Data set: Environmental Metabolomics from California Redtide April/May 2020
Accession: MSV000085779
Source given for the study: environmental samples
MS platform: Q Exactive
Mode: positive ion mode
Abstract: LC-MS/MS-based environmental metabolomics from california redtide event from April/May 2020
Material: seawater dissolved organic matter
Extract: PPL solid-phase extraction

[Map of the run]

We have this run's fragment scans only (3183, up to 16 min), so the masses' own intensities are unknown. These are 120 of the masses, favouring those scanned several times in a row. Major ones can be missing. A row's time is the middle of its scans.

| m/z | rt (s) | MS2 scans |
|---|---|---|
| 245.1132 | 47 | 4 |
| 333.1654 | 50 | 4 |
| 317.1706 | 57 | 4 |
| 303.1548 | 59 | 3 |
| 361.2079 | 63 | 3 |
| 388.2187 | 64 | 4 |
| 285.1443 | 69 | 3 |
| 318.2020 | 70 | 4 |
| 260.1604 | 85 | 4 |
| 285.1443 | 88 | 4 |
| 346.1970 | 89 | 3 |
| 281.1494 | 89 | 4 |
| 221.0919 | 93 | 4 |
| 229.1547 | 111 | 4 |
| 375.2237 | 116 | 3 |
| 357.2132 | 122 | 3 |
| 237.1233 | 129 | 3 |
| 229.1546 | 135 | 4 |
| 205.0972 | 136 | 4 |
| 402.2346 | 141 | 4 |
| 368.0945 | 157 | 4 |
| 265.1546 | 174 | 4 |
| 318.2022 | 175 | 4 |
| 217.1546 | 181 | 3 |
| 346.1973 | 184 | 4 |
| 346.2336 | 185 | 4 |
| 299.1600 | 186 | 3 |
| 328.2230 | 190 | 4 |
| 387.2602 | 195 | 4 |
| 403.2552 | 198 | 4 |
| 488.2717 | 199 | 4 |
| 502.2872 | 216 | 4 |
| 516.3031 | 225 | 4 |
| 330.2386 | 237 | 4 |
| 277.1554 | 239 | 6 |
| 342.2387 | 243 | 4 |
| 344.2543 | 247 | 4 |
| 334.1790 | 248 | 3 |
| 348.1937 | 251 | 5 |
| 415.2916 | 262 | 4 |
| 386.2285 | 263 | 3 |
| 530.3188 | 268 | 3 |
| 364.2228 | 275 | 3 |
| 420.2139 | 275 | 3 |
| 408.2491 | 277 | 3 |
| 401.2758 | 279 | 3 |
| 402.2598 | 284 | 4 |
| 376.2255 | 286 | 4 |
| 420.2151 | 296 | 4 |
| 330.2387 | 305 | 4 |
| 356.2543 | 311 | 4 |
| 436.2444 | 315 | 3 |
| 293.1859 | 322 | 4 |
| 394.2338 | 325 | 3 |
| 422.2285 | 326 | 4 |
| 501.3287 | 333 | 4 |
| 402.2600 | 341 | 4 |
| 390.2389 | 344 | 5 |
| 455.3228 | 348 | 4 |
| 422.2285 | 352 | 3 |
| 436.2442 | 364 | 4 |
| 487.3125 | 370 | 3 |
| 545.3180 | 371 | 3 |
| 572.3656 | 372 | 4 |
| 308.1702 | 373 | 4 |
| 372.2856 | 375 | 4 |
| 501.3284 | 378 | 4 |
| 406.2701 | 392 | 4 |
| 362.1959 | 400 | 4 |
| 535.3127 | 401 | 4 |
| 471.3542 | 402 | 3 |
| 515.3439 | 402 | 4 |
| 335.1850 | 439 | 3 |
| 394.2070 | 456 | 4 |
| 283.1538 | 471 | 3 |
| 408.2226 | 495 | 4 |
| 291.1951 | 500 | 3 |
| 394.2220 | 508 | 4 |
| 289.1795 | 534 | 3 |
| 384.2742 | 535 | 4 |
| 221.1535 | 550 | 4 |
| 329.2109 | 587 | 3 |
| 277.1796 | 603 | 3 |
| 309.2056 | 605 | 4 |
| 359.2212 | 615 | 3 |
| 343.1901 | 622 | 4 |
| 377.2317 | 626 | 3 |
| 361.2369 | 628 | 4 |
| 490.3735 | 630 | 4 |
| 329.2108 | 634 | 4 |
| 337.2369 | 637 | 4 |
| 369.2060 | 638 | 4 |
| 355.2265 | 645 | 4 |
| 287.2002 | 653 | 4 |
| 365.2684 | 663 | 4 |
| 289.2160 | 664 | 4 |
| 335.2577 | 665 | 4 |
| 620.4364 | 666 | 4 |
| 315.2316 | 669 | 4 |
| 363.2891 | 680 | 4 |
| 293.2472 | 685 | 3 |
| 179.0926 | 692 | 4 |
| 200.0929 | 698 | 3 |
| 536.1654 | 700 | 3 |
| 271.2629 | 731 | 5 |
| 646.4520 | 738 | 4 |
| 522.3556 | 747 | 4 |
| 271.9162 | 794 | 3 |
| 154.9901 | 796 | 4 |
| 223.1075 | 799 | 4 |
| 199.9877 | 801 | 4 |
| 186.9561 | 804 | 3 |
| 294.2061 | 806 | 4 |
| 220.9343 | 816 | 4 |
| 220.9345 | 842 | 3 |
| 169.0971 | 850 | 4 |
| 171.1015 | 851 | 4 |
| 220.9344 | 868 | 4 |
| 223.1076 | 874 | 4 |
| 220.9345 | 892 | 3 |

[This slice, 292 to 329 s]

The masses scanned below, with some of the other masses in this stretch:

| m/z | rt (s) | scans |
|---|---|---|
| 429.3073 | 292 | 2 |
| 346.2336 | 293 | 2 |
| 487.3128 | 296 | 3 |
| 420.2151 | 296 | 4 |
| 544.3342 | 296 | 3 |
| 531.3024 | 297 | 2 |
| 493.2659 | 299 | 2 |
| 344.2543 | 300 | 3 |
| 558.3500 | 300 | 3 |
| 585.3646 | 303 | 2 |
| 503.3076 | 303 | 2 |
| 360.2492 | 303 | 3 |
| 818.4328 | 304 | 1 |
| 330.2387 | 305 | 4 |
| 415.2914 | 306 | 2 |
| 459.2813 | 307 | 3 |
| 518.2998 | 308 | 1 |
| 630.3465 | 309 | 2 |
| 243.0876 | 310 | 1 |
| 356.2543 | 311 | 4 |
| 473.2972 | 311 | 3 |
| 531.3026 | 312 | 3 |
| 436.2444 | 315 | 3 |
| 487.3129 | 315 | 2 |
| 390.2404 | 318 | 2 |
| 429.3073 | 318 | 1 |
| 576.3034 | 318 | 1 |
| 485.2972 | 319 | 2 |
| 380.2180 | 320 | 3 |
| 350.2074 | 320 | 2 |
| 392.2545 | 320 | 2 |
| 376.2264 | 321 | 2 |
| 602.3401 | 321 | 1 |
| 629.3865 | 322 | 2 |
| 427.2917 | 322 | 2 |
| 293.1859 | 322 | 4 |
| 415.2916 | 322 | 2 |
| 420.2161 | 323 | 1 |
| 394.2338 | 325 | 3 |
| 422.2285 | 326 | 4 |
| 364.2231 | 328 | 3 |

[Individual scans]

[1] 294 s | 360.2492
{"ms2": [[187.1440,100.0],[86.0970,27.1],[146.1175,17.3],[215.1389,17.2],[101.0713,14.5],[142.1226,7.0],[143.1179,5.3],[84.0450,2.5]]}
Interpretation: C17H34N3O5+; most likely C17H33N3O5 as [M+H]+. No structure assigned. Class: Polypeptides.
Annotated peaks: 86.0970: C5H12N+; 101.0713: C4H9N2O+; 142.1226: C8H16NO+; 143.1179: C7H15N2O+; 146.1175: C7H16NO2+; 187.1440: C9H19N2O2+; 215.1389: C10H19N2O3+

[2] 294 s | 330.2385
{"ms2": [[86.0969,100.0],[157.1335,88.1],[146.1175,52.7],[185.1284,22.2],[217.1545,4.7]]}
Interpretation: C16H32N3O4+; most likely C16H31N3O4 as [M+H]+. No structure assigned. Class: Polypeptides.
Annotated peaks: 86.0969: C5H12N+; 146.1175: C7H16NO2+; 157.1335: C8H17N2O+; 185.1284: C9H17N2O2+; 217.1545: C10H21N2O3+

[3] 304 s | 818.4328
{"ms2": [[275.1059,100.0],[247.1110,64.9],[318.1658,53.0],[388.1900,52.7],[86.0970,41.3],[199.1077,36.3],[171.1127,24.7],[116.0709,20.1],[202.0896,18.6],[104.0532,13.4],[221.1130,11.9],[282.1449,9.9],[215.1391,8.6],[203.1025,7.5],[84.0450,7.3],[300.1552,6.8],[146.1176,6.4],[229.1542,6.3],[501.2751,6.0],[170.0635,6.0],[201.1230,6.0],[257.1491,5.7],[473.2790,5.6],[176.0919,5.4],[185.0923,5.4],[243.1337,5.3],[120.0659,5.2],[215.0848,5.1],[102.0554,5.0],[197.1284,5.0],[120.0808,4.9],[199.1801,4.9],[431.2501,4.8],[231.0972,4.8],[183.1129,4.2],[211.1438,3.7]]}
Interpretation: Low-mass fragments fit 171.1127 C8H15N2O2+, 146.1176 C7H16NO2+, 120.0659 C4H10NO3+, 116.0709 C5H10NO2+, 102.0554 C4H8NO2+, 86.0970 C5H12N+. No confident formula. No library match.

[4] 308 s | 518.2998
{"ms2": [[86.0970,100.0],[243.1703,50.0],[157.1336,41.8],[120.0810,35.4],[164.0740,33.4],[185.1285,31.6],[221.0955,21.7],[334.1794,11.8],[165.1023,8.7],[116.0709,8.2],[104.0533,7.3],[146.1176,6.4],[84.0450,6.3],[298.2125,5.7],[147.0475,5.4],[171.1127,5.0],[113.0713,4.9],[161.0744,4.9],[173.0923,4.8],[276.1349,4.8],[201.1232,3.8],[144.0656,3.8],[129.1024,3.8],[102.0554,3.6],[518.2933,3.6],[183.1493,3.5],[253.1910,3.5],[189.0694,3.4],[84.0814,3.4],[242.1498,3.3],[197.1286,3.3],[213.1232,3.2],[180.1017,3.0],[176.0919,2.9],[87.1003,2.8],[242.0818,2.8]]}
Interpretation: Tentative composition C23H44N5O6S+. This ion alone may not settle the call.
Annotated peaks: 84.0450: C4H6NO+; 86.0970: C5H12N+; 104.0533: C4H10NS+; 113.0713: C5H9N2O+; 116.0709: C5H10NO2+; 120.0810: C8H10N+; 146.1176: C7H16NO2+; 147.0475: C6H11O2S+; 157.1336: C8H17N2O+; 161.0744: C6H13N2OS+; 164.0740: C6H14NO2S+; 165.1023: C9H13N2O+; 171.1127: C8H15N2O2+; 173.0923: C7H13N2O3+; 185.1285: C9H17N2O2+; 243.1703: C12H23N2O3+; 276.1349: C14H18N3O3+; 298.2125: C15H28N3O3+; 334.1794: C14H28N3O4S+

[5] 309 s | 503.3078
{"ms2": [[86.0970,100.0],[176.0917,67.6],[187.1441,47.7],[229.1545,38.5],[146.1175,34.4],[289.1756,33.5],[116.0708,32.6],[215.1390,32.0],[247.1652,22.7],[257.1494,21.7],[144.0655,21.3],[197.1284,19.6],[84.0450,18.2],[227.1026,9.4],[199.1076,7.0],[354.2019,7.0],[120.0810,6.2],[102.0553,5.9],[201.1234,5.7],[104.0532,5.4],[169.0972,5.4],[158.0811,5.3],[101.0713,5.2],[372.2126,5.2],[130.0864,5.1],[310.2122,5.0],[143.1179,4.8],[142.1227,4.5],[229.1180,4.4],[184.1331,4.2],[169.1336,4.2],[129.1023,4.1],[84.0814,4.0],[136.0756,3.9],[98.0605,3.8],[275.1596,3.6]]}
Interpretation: Low-mass fragments fit 169.0972 C8H13N2O2+, 158.0811 C7H12NO3+, 146.1175 C7H16NO2+, 144.0655 C6H10NO3+, 130.0864 C6H12NO2+, 120.0810 C8H10N+, 116.0708 C5H10NO2+, 102.0553 C4H8NO2+, 101.0713 C4H9N2O+, 86.0970 C5H12N+, 84.0450 C4H6NO+. Ranked ion formulas (unconfirmed): C23H43N4O8+, score 0.28. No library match.

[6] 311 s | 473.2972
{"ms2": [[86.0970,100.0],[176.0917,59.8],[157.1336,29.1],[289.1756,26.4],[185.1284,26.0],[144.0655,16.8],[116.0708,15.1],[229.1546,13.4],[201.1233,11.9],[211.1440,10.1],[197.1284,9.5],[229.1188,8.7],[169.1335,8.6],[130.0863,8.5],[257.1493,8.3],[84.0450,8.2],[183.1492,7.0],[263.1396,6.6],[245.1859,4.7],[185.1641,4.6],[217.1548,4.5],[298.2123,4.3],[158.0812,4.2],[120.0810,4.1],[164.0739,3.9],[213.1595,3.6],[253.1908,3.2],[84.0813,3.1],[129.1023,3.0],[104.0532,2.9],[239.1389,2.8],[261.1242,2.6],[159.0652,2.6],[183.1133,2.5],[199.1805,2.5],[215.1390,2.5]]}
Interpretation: C22H41N4O7+; most likely C22H40N4O7 as [M+H]+. No structure assigned. A better scan would help confirm this.
Annotated peaks: 84.0450: C4H6NO+; 86.0970: C5H12N+; 116.0708: C5H10NO2+; 120.0810: C8H10N+; 130.0863: C6H12NO2+; 144.0655: C6H10NO3+; 157.1336: C8H17N2O+; 158.0812: C7H12NO3+; 169.1335: C9H17N2O+; 176.0917: C7H14NO4+; 183.1492: C10H19N2O+; 185.1284: C9H17N2O2+; 185.1641: C10H21N2O+; 197.1284: C10H17N2O2+; 201.1233: C9H17N2O3+; 211.1440: C11H19N2O2+; 217.1548: C10H21N2O3+; 229.1188: C10H17N2O4+; 229.1546: C11H21N2O3+; 245.1859: C12H25N2O3+; 257.1493: C12H21N2O4+; 289.1756: C13H25N2O5+; 298.2123: C15H28N3O3+

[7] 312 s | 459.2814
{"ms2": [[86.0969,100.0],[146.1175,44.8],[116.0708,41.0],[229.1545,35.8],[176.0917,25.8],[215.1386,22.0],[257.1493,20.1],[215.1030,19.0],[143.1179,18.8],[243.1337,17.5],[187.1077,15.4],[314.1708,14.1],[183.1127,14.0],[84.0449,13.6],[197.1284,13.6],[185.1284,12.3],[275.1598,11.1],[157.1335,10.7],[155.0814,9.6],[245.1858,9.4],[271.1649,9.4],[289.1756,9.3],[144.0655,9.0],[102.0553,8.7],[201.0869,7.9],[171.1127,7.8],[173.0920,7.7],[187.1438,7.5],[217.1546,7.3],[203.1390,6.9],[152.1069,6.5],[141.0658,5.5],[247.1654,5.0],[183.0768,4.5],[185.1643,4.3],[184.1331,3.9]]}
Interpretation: Tentative composition C21H39N4O7+.
Annotated peaks: 84.0449: C4H6NO+; 86.0969: C5H12N+; 102.0553: C4H8NO2+; 116.0708: C5H10NO2+; 141.0658: C6H9N2O2+; 143.1179: C7H15N2O+; 144.0655: C6H10NO3+; 146.1175: C7H16NO2+; 152.1069: C9H14NO+; 155.0814: C7H11N2O2+; 157.1335: C8H17N2O+; 171.1127: C8H15N2O2+; 173.0920: C7H13N2O3+; 176.0917: C7H14NO4+; 183.0768: C8H11N2O3+; 183.1127: C9H15N2O2+; 185.1284: C9H17N2O2+; 185.1643: C10H21N2O+; 187.1077: C8H15N2O3+; 187.1438: C9H19N2O2+; 197.1284: C10H17N2O2+; 201.0869: C8H13N2O4+; 203.1390: C9H19N2O3+; 215.1030: C9H15N2O4+; 215.1386: C10H19N2O3+; 217.1546: C10H21N2O3+; 229.1545: C11H21N2O3+; 243.1337: C11H19N2O4+; 245.1858: C12H25N2O3+; 247.1654: C11H23N2O4+; 257.1493: C12H21N2O4+; 271.1649: C13H23N2O4+; 275.1598: C12H23N2O5+; 289.1756: C13H25N2O5+; 314.1708: C14H24N3O5+

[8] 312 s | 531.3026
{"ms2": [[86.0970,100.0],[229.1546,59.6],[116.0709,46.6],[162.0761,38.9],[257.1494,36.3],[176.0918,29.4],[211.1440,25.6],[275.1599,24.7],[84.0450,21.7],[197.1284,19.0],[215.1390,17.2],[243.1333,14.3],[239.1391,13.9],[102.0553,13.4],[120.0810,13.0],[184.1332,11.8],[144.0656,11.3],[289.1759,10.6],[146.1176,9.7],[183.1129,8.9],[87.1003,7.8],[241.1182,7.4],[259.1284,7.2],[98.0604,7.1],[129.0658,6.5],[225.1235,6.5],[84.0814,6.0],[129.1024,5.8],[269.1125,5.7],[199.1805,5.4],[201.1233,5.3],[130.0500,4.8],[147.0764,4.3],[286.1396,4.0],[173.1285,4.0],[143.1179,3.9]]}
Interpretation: C24H43N4O9+; most likely C24H42N4O9 as [M+H]+. No structure assigned.
Annotated peaks: 84.0450: C4H6NO+; 84.0814: C5H10N+; 86.0970: C5H12N+; 98.0604: C5H8NO+; 102.0553: C4H8NO2+; 116.0709: C5H10NO2+; 120.0810: C8H10N+; 129.0658: C5H9N2O2+; 129.1024: C6H13N2O+; 130.0500: C5H8NO3+; 144.0656: C6H10NO3+; 146.1176: C7H16NO2+; 147.0764: C5H11N2O3+; 162.0761: C6H12NO4+; 173.1285: C8H17N2O2+; 176.0918: C7H14NO4+; 183.1129: C9H15N2O2+; 184.1332: C10H18NO2+; 197.1284: C10H17N2O2+; 199.1805: C11H23N2O+; 201.1233: C9H17N2O3+; 211.1440: C11H19N2O2+; 215.1390: C10H19N2O3+; 225.1235: C11H17N2O3+; 229.1546: C11H21N2O3+; 239.1391: C12H19N2O3+; 241.1182: C11H17N2O4+; 243.1333: C11H19N2O4+; 257.1494: C12H21N2O4+; 259.1284: C11H19N2O5+; 269.1125: C12H17N2O5+; 275.1599: C12H23N2O5+; 286.1396: C12H20N3O5+; 289.1759: C13H25N2O5+

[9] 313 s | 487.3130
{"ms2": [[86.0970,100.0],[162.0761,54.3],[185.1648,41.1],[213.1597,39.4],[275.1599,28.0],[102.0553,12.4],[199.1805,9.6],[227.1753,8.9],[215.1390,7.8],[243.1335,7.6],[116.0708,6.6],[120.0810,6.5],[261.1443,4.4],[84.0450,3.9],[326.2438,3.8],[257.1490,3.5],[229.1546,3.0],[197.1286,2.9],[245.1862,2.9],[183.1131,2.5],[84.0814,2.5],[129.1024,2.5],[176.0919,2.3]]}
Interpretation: Tentative composition C23H43N4O7+.
Annotated peaks: 86.0970: C5H12N+; 102.0553: C4H8NO2+; 116.0708: C5H10NO2+; 120.0810: C8H10N+; 162.0761: C6H12NO4+; 185.1648: C10H21N2O+; 199.1805: C11H23N2O+; 213.1597: C11H21N2O2+; 215.1390: C10H19N2O3+; 227.1753: C12H23N2O2+; 243.1335: C11H19N2O4+; 261.1443: C11H21N2O5+; 275.1599: C12H23N2O5+

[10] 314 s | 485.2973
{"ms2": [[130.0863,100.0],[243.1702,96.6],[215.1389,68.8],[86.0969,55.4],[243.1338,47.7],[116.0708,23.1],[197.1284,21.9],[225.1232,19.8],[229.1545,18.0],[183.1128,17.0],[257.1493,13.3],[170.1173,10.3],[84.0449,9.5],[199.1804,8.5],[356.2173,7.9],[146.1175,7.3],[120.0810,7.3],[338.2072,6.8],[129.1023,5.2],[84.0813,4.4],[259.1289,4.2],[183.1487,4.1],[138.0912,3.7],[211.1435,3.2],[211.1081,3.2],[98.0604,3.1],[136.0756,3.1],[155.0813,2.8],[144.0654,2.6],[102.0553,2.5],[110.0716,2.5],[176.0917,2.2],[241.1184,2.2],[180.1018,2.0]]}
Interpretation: C23H41N4O7+; most likely C23H40N4O7 as [M+H]+. No structure assigned.
Annotated peaks: 84.0449: C4H6NO+; 84.0813: C5H10N+; 86.0969: C5H12N+; 116.0708: C5H10NO2+; 120.0810: C8H10N+; 129.1023: C6H13N2O+; 130.0863: C6H12NO2+; 146.1175: C7H16NO2+; 170.1173: C9H16NO2+; 183.1128: C9H15N2O2+; 183.1487: C10H19N2O+; 197.1284: C10H17N2O2+; 199.1804: C11H23N2O+; 215.1389: C10H19N2O3+; 225.1232: C11H17N2O3+; 229.1545: C11H21N2O3+; 243.1338: C11H19N2O4+; 243.1702: C12H23N2O3+; 257.1493: C12H21N2O4+; 259.1289: C11H19N2O5+; 338.2072: C17H28N3O4+

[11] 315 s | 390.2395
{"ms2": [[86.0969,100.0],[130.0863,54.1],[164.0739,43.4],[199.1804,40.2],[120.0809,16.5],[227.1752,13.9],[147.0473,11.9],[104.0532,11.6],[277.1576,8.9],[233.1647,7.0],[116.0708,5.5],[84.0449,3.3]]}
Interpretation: Low-mass fragments fit 130.0863 C6H12NO2+, 120.0809 C8H10N+, 116.0708 C5H10NO2+, 86.0969 C5H12N+. No confident formula. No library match.

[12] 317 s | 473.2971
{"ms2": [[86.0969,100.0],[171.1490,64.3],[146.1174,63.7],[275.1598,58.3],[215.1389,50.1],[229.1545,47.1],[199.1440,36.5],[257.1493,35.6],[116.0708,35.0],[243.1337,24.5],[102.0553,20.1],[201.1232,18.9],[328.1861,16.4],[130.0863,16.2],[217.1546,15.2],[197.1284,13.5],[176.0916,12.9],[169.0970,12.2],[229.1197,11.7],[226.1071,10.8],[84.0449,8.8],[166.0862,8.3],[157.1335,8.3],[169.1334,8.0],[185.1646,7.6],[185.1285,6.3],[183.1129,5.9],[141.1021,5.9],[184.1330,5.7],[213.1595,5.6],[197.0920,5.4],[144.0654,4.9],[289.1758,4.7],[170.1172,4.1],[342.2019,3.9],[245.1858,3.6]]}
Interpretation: Tentative composition C22H41N4O7+.
Annotated peaks: 84.0449: C4H6NO+; 86.0969: C5H12N+; 102.0553: C4H8NO2+; 116.0708: C5H10NO2+; 130.0863: C6H12NO2+; 141.1021: C7H13N2O+; 144.0654: C6H10NO3+; 146.1174: C7H16NO2+; 157.1335: C8H17N2O+; 166.0862: C9H12NO2+; 169.0970: C8H13N2O2+; 169.1334: C9H17N2O+; 170.1172: C9H16NO2+; 171.1490: C9H19N2O+; 176.0916: C7H14NO4+; 183.1129: C9H15N2O2+; 184.1330: C10H18NO2+; 185.1285: C9H17N2O2+; 185.1646: C10H21N2O+; 197.0920: C9H13N2O3+; 197.1284: C10H17N2O2+; 199.1440: C10H19N2O2+; 201.1232: C9H17N2O3+; 213.1595: C11H21N2O2+; 215.1389: C10H19N2O3+; 217.1546: C10H21N2O3+; 226.1071: C11H16NO4+; 229.1545: C11H21N2O3+; 243.1337: C11H19N2O4+; 257.1493: C12H21N2O4+; 275.1598: C12H23N2O5+; 289.1758: C13H25N2O5+; 328.1861: C15H26N3O5+

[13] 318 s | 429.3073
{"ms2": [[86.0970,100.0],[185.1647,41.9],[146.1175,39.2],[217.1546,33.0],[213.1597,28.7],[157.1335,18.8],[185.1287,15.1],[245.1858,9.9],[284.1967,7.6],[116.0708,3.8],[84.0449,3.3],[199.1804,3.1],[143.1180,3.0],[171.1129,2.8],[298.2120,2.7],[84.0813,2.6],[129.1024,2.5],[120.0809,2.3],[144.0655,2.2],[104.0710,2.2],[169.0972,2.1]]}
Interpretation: C21H41N4O5+; most likely C21H40N4O5 as [M+H]+. No structure assigned.
Annotated peaks: 86.0970: C5H12N+; 146.1175: C7H16NO2+; 157.1335: C8H17N2O+; 185.1287: C9H17N2O2+; 185.1647: C10H21N2O+; 213.1597: C11H21N2O2+; 217.1546: C10H21N2O3+; 245.1858: C12H25N2O3+; 284.1967: C14H26N3O3+

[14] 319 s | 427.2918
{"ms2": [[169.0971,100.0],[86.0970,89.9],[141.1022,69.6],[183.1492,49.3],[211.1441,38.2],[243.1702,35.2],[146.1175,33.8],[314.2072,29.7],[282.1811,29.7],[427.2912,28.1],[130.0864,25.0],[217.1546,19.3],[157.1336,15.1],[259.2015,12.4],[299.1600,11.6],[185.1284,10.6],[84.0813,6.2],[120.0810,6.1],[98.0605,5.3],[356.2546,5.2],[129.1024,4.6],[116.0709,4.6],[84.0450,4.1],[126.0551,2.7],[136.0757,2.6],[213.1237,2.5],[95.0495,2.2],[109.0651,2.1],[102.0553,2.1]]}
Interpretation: Low-mass fragments fit 169.0971 C8H13N2O2+, 157.1336 C8H17N2O+, 146.1175 C7H16NO2+, 141.1022 C7H13N2O+, 130.0864 C6H12NO2+, 120.0810 C8H10N+, 98.0605 C5H8NO+, 86.0970 C5H12N+, 84.0813 C5H10N+. Ranked ion formulas (unconfirmed): C21H39N4O5+, score 0.10. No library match.

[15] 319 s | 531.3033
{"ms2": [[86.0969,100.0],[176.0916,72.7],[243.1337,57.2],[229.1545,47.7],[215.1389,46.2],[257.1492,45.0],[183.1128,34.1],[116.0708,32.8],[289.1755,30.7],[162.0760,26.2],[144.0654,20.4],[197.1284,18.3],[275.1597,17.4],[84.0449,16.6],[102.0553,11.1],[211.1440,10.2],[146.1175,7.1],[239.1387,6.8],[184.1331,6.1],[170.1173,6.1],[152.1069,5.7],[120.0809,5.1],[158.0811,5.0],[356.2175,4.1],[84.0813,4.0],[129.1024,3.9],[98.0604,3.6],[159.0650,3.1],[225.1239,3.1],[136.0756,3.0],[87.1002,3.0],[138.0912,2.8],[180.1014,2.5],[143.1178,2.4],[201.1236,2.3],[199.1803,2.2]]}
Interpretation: C24H43N4O9+; most likely C24H42N4O9 as [M+H]+. No structure assigned.
Annotated peaks: 84.0449: C4H6NO+; 86.0969: C5H12N+; 102.0553: C4H8NO2+; 116.0708: C5H10NO2+; 120.0809: C8H10N+; 144.0654: C6H10NO3+; 146.1175: C7H16NO2+; 152.1069: C9H14NO+; 158.0811: C7H12NO3+; 162.0760: C6H12NO4+; 170.1173: C9H16NO2+; 176.0916: C7H14NO4+; 183.1128: C9H15N2O2+; 184.1331: C10H18NO2+; 197.1284: C10H17N2O2+; 211.1440: C11H19N2O2+; 215.1389: C10H19N2O3+; 229.1545: C11H21N2O3+; 239.1387: C12H19N2O3+; 243.1337: C11H19N2O4+; 257.1492: C12H21N2O4+; 275.1597: C12H23N2O5+; 289.1755: C13H25N2O5+; 356.2175: C17H30N3O5+

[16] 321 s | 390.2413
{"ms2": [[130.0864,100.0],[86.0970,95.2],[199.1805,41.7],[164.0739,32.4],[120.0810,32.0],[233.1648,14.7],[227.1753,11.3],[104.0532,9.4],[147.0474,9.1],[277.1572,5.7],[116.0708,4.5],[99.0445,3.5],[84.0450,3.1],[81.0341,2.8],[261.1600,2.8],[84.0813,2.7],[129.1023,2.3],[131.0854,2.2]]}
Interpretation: C18H36N3O4S+; most likely C18H35N3O4S as [M+H]+. No structure assigned. A better scan would help confirm this.
Annotated peaks: 86.0970: C5H12N+; 104.0532: C4H10NS+; 116.0708: C5H10NO2+; 120.0810: C8H10N+; 130.0864: C6H12NO2+; 147.0474: C6H11O2S+; 164.0739: C6H14NO2S+; 199.1805: C11H23N2O+; 227.1753: C12H23N2O2+

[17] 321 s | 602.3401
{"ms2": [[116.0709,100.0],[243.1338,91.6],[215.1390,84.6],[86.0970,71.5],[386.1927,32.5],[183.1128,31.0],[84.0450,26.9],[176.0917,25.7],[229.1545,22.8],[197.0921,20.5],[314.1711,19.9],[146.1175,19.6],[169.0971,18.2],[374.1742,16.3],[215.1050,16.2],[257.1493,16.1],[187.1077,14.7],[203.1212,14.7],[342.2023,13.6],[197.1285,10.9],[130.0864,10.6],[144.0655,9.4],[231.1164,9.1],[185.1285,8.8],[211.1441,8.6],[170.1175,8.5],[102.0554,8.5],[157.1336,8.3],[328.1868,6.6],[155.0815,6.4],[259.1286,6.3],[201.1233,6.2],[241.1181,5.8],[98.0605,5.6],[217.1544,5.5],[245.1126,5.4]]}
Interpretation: Tentative composition C27H48N5O10+.
Annotated peaks: 84.0450: C4H6NO+; 86.0970: C5H12N+; 98.0605: C5H8NO+; 102.0554: C4H8NO2+; 116.0709: C5H10NO2+; 130.0864: C6H12NO2+; 144.0655: C6H10NO3+; 146.1175: C7H16NO2+; 155.0815: C7H11N2O2+; 157.1336: C8H17N2O+; 169.0971: C8H13N2O2+; 170.1175: C9H16NO2+; 176.0917: C7H14NO4+; 183.1128: C9H15N2O2+; 185.1285: C9H17N2O2+; 187.1077: C8H15N2O3+; 197.0921: C9H13N2O3+; 197.1285: C10H17N2O2+; 201.1233: C9H17N2O3+; 211.1441: C11H19N2O2+; 215.1050: C12H13N3O+•; 215.1390: C10H19N2O3+; 217.1544: C10H21N2O3+; 229.1545: C11H21N2O3+; 231.1164: C18H15+; 241.1181: C11H17N2O4+; 243.1338: C11H19N2O4+; 245.1126: C10H17N2O5+; 257.1493: C12H21N2O4+; 259.1286: C11H19N2O5+; 314.1711: C14H24N3O5+; 328.1868: C15H26N3O5+; 342.2023: C16H28N3O5+; 386.1927: C17H28N3O7+

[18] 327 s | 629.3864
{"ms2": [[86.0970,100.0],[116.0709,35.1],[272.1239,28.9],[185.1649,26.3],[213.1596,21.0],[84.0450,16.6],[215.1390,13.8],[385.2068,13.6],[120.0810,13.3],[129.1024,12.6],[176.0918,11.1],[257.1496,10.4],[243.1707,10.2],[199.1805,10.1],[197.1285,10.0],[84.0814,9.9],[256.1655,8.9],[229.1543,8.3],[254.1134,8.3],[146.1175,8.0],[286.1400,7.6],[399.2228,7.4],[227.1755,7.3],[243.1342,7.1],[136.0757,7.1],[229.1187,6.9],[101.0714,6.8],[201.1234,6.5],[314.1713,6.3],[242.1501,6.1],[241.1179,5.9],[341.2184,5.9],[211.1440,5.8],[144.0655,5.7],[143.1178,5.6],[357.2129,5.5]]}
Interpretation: C29H53N6O9+; most likely C29H52N6O9 as [M+H]+. No structure assigned. A better scan would help confirm this.
Annotated peaks: 84.0450: C4H6NO+; 84.0814: C5H10N+; 86.0970: C5H12N+; 101.0714: C4H9N2O+; 116.0709: C5H10NO2+; 120.0810: C8H10N+; 129.1024: C6H13N2O+; 136.0757: C8H10NO+; 143.1178: C7H15N2O+; 144.0655: C6H10NO3+; 146.1175: C7H16NO2+; 176.0918: C7H14NO4+; 185.1649: C10H21N2O+; 197.1285: C10H17N2O2+; 199.1805: C11H23N2O+; 201.1234: C9H17N2O3+; 211.1440: C11H19N2O2+; 213.1596: C11H21N2O2+; 215.1390: C10H19N2O3+; 227.1755: C12H23N2O2+; 229.1187: C10H17N2O4+; 229.1543: C11H21N2O3+; 241.1179: C11H17N2O4+; 242.1501: C11H20N3O3+; 243.1342: C11H19N2O4+; 243.1707: C12H23N2O3+; 254.1134: C11H16N3O4+; 256.1655: C12H22N3O3+; 257.1496: C12H21N2O4+; 272.1239: C11H18N3O5+; 286.1400: C12H20N3O5+; 314.1713: C14H24N3O5+

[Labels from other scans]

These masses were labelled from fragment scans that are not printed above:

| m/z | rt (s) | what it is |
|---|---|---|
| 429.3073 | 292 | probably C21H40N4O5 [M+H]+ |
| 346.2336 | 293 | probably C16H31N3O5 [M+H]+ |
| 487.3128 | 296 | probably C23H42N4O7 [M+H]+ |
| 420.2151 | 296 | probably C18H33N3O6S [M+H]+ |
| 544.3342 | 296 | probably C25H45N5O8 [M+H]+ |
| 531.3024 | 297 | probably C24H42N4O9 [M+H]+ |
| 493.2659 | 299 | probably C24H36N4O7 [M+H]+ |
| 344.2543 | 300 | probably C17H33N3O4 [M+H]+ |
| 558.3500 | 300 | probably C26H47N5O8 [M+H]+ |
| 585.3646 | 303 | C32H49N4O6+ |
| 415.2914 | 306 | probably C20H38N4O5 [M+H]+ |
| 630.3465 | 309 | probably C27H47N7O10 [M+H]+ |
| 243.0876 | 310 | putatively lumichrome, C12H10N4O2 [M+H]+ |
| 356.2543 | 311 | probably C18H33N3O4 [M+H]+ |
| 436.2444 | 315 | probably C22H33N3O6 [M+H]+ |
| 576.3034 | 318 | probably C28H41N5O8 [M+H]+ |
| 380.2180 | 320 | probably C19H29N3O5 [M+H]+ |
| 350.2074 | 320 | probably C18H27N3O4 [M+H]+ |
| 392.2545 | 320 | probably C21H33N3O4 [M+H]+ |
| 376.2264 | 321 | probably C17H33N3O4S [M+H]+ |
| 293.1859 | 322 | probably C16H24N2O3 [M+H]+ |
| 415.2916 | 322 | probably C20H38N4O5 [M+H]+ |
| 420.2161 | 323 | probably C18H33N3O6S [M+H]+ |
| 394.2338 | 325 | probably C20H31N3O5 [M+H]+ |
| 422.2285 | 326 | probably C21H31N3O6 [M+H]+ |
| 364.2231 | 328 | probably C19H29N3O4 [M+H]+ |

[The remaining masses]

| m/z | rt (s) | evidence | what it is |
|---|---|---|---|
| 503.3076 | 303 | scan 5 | not assigned |
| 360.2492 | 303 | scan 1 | probably C17H33N3O5 [M+H]+ |
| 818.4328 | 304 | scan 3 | not assigned |
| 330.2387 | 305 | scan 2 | probably C16H31N3O4 [M+H]+ |
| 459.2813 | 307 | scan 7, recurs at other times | tentatively C21H39N4O7+ (perhaps background, or a peak's tail) |
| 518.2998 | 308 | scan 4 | tentatively C23H44N5O6S+ |
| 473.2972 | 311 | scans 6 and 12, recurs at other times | probably C22H40N4O7 [M+H]+ (perhaps background, or a peak's tail) |
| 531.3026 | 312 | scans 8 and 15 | probably C24H42N4O9 [M+H]+ |
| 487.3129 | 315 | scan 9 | tentatively C23H43N4O7+ |
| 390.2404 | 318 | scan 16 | probably C18H35N3O4S [M+H]+ |
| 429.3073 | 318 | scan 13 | probably C21H40N4O5 [M+H]+ |
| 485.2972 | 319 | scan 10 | probably C23H40N4O7 [M+H]+ |
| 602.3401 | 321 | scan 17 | tentatively C27H48N5O10+ |
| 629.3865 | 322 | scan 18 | probably C29H52N6O9 [M+H]+ |
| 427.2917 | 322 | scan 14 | not assigned |